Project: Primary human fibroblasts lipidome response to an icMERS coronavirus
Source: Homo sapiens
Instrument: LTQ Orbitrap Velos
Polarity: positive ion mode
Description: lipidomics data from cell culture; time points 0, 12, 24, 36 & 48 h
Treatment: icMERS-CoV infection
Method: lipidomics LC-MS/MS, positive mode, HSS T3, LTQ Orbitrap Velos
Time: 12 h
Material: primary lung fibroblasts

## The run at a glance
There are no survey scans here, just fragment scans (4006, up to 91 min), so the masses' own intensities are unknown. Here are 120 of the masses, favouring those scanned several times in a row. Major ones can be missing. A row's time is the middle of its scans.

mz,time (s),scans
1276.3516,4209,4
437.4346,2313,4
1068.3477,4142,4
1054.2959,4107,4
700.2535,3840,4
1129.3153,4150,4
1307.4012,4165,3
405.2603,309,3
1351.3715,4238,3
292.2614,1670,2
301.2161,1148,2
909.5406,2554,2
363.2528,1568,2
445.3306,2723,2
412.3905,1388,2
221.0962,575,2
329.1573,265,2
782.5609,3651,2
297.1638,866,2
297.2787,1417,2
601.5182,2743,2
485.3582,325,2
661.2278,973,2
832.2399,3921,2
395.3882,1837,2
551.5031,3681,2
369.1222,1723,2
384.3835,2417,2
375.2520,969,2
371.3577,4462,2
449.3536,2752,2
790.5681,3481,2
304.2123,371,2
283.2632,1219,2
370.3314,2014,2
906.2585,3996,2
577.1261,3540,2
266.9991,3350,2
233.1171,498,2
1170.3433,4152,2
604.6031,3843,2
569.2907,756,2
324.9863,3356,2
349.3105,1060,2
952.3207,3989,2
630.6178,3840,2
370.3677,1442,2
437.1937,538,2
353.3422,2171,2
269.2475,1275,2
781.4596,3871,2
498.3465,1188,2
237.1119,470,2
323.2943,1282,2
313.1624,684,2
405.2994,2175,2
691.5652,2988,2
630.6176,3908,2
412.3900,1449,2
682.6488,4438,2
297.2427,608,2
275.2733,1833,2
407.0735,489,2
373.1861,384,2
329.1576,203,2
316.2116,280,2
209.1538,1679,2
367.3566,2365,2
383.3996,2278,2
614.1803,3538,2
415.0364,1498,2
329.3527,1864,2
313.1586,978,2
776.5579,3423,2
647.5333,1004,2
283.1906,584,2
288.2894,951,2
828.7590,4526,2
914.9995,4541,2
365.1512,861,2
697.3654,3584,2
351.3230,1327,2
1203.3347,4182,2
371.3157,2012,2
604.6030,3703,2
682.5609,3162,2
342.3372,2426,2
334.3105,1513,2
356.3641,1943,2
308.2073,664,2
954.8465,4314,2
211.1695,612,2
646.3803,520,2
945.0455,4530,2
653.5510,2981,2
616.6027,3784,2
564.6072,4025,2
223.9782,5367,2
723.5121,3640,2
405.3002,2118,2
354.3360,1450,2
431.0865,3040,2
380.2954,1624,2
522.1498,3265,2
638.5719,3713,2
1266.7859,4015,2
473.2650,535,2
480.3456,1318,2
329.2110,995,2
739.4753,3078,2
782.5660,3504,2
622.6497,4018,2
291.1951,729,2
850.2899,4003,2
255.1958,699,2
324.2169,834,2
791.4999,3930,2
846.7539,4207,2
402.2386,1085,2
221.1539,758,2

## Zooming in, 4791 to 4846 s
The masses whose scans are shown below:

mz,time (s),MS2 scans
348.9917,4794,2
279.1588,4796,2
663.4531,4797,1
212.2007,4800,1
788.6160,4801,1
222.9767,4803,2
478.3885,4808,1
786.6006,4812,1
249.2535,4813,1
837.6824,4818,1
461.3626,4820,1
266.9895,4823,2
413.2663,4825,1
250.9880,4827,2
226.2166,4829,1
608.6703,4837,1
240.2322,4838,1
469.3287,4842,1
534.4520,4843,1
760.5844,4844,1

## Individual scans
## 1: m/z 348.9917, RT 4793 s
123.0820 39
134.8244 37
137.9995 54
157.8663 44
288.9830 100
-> Likely inorganic or metal-containing ion.

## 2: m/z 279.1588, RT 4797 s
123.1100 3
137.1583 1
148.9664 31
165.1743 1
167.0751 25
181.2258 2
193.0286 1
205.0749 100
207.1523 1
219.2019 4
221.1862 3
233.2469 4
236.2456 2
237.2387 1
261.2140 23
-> Composition C16H23O4+; not identified further. A better scan would help confirm this. Some main peaks are unassigned, so the spectrum may be mixed.

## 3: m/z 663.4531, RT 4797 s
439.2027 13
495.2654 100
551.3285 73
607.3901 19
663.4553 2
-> Likely Tris(2,4-di-tert-butylphenyl)phosphate, CC(C)(C)c1ccc(OP(=O)(Oc2ccc(C(C)(C)C)cc2C(C)(C)C)Oc2ccc(C(C)(C)C)cc2C(C)(C)C)c(C(C)(C)C)c1 (C42H63O4P, [M+H]+). Class: Organic phosphoric acids and derivatives.
Assigned peaks:
  663.4553: C42H64O4P+ precursor
  607.3901: C38H56O4P+ (loss of C4H8)
  551.3285: C34H48O4P+
  495.2654: C30H40O4P+
  439.2027: C26H32O4P+
Candidates for C42H63O4P [M+H]+, with the chance of each:
  Tris(2,4-di-tert-butylphenyl)phosphate, CC(C)(C)c1ccc(OP(=O)(Oc2ccc(C(C)(C)C)cc2C(C)(C)C)Oc2ccc(C(C)(C)C)cc2C(C)(C)C)c(C(C)(C)C)c1, p=80%
  tris(3,5-ditert-butylphenyl) phosphate, CC(C)(C)c1cc(OP(=O)(Oc2cc(C(C)(C)C)cc(C(C)(C)C)c2)Oc2cc(C(C)(C)C)cc(C(C)(C)C)c2)cc(C(C)(C)C)c1, p=4%
  none of these, p=16%

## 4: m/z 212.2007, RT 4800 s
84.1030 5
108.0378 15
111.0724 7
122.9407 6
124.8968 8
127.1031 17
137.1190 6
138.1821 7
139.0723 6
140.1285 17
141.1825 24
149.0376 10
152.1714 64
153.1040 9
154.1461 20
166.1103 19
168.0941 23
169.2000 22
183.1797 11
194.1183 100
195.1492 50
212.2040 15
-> Tentative composition C13H26NO+. Some main peaks are unassigned, so the spectrum may be mixed.

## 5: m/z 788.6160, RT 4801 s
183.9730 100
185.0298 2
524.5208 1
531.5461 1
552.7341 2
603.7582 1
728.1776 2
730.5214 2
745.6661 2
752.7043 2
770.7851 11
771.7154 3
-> Tentative composition C44H87NO8P+. Some main peaks are unassigned, so the spectrum may be mixed.

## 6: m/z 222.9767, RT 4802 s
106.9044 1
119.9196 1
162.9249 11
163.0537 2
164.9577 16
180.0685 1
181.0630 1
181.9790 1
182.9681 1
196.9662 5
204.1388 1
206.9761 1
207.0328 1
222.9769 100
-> Likely inorganic or metal-containing ion.

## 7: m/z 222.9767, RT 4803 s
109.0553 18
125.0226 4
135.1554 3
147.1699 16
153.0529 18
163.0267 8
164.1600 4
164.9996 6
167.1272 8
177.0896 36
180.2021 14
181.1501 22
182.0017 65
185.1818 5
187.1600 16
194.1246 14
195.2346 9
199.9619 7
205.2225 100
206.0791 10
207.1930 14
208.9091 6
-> Likely inorganic or metal-containing ion. A better scan would help confirm this.

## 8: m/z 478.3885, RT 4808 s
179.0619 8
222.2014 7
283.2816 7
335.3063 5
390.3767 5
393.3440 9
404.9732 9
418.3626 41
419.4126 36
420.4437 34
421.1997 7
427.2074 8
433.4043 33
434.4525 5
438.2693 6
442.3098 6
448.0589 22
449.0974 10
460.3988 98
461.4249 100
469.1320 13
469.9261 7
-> Tentative composition C29H52NO4+. A better scan would help confirm this. Some main peaks are unassigned, so the spectrum may be mixed.

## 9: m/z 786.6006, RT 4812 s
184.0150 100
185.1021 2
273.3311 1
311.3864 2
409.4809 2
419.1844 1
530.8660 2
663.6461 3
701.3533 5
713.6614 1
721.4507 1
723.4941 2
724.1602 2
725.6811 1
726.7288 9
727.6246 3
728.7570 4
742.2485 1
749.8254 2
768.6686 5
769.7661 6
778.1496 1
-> Tentative composition C44H85NO8P+. Class: Glycerophospholipids.
Assigned peaks:
  184.0150: C7H7NO3P+

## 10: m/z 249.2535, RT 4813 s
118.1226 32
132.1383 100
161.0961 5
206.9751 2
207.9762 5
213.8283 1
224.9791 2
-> By mass alone: 132.1383 C7H18NO+, 118.1226 C6H16NO+.

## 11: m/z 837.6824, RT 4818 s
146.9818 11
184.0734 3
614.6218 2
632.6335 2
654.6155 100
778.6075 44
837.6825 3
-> Likely the lipid SM 42:1;O2 (C47H95N2O6P, [M+Na]+).
Assigned peaks:
  837.6825: C47H95N2NaO6P+ precursor
  778.6075: C44H86NNaO6P+ (loss of C3H9N)
  146.9818: C2H5NaO4P+

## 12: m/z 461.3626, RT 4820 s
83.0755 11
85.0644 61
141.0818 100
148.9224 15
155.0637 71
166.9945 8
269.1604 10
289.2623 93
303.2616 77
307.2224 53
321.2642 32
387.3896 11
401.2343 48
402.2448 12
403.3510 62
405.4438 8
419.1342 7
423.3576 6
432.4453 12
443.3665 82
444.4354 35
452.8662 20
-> Composition C29H49O4+; not identified further. A better scan would help confirm this. Some main peaks are unassigned, so the spectrum may be mixed.

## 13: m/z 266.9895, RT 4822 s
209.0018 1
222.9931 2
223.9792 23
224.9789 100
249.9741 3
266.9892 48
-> Likely inorganic or metal-containing ion.

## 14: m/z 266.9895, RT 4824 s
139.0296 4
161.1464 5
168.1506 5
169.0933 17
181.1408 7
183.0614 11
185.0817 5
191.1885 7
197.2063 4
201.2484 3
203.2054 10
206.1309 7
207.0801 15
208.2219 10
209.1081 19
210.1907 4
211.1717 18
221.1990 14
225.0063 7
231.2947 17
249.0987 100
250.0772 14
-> Likely inorganic or metal-containing ion. A better scan would help confirm this.

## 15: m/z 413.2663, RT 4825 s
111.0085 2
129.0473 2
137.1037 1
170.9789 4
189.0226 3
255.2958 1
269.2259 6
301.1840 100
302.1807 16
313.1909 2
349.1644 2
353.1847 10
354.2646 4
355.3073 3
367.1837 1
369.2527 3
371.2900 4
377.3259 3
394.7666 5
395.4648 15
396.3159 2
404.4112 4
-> Tentative composition C24H38NaO4+.

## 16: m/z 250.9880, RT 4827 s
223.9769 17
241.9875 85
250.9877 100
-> Likely inorganic or metal-containing ion. A better scan would help confirm this.

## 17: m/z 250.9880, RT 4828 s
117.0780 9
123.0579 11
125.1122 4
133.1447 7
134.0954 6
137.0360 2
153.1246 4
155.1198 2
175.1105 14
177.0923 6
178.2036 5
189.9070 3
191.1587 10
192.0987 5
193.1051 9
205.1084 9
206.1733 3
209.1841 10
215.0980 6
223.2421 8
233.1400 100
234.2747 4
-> Likely inorganic or metal-containing ion. A better scan would help confirm this.

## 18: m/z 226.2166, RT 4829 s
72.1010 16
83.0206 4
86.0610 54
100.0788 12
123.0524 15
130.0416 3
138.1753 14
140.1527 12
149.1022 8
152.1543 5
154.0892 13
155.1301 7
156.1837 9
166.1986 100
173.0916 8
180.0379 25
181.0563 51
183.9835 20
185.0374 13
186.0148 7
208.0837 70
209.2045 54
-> Composition C14H28NO+; not identified further. A better scan would help confirm this. Some main peaks are unassigned, so the spectrum may be mixed.

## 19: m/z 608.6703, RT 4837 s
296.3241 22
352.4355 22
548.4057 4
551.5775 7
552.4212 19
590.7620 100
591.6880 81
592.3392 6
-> Likely inorganic or metal-containing ion.

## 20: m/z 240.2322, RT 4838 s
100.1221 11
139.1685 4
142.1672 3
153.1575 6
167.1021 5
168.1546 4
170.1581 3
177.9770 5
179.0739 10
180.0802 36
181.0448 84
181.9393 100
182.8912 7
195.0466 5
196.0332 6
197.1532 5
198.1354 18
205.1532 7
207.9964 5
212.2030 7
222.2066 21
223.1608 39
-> Tentative composition C15H30NO+. Some main peaks are unassigned, so the spectrum may be mixed.

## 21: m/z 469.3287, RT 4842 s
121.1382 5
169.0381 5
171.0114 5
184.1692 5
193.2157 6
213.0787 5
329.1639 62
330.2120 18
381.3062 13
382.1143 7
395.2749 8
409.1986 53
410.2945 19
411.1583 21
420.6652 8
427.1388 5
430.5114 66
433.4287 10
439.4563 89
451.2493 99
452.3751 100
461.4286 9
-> Tentative composition C28H46NaO4+. Another ion of the same compound would help confirm this.

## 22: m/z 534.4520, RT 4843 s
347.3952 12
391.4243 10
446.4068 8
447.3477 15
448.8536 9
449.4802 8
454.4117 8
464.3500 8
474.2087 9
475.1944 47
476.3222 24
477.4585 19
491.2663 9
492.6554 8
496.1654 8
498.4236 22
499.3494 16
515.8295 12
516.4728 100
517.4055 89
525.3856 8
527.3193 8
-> Tentative composition C33H60NO4+. A better scan would help confirm this.

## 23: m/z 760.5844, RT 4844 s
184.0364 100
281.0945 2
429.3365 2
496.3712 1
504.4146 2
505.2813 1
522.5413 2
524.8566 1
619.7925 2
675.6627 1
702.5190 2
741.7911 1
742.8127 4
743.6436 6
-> Composition C42H83NO8P+; not identified further. Class: Glycerophospholipids.
Assigned peaks:
  184.0364: C4H11NO5P+

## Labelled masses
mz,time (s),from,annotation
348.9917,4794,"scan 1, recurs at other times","probably an inorganic or metal-containing ion (perhaps background, or a peak's tail)"
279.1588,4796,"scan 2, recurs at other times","probably C16H23O4+ (the spectrum may be mixed) (perhaps background, or a peak's tail)"
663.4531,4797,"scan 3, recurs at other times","likely Tris(2,4-di-tert-butylphenyl)phosphate, C42H63O4P [M+H]+, usually a lab contaminant (perhaps background, or a peak's tail)"
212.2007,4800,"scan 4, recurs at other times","tentatively C13H26NO+ (the spectrum may be mixed) (perhaps background, or a peak's tail)"
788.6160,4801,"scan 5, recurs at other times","tentatively C44H87NO8P+ (the spectrum may be mixed) (perhaps background, or a peak's tail)"
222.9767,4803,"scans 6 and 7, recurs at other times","probably an inorganic or metal-containing ion (perhaps background, or a peak's tail)"
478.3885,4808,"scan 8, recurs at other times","tentatively C29H52NO4+ (the spectrum may be mixed) (perhaps background, or a peak's tail)"
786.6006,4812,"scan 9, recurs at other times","tentatively C44H85NO8P+ (perhaps background, or a peak's tail)"
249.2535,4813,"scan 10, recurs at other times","unassigned (perhaps background, or a peak's tail)"
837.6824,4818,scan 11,"likely SM 42:1;O2, C47H95N2O6P [M+Na]+"
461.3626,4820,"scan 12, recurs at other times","probably C29H49O4+ (the spectrum may be mixed) (perhaps background, or a peak's tail)"
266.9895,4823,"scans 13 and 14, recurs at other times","probably an inorganic or metal-containing ion (perhaps background, or a peak's tail)"
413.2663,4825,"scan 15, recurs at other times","tentatively C24H38NaO4+ (perhaps background, or a peak's tail)"
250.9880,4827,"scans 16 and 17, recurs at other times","probably an inorganic or metal-containing ion (perhaps background, or a peak's tail)"
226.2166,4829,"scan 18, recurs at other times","probably C14H28NO+ (the spectrum may be mixed) (perhaps background, or a peak's tail)"
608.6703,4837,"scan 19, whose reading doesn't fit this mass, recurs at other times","unassigned (perhaps background, or a peak's tail)"
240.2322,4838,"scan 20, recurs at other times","tentatively C15H30NO+ (the spectrum may be mixed) (perhaps background, or a peak's tail)"
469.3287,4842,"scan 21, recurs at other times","tentatively C28H46NaO4+ (perhaps background, or a peak's tail)"
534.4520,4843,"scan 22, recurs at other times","tentatively C33H60NO4+ (perhaps background, or a peak's tail)"
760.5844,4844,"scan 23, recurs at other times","C42H83NO8P+ (perhaps background, or a peak's tail)"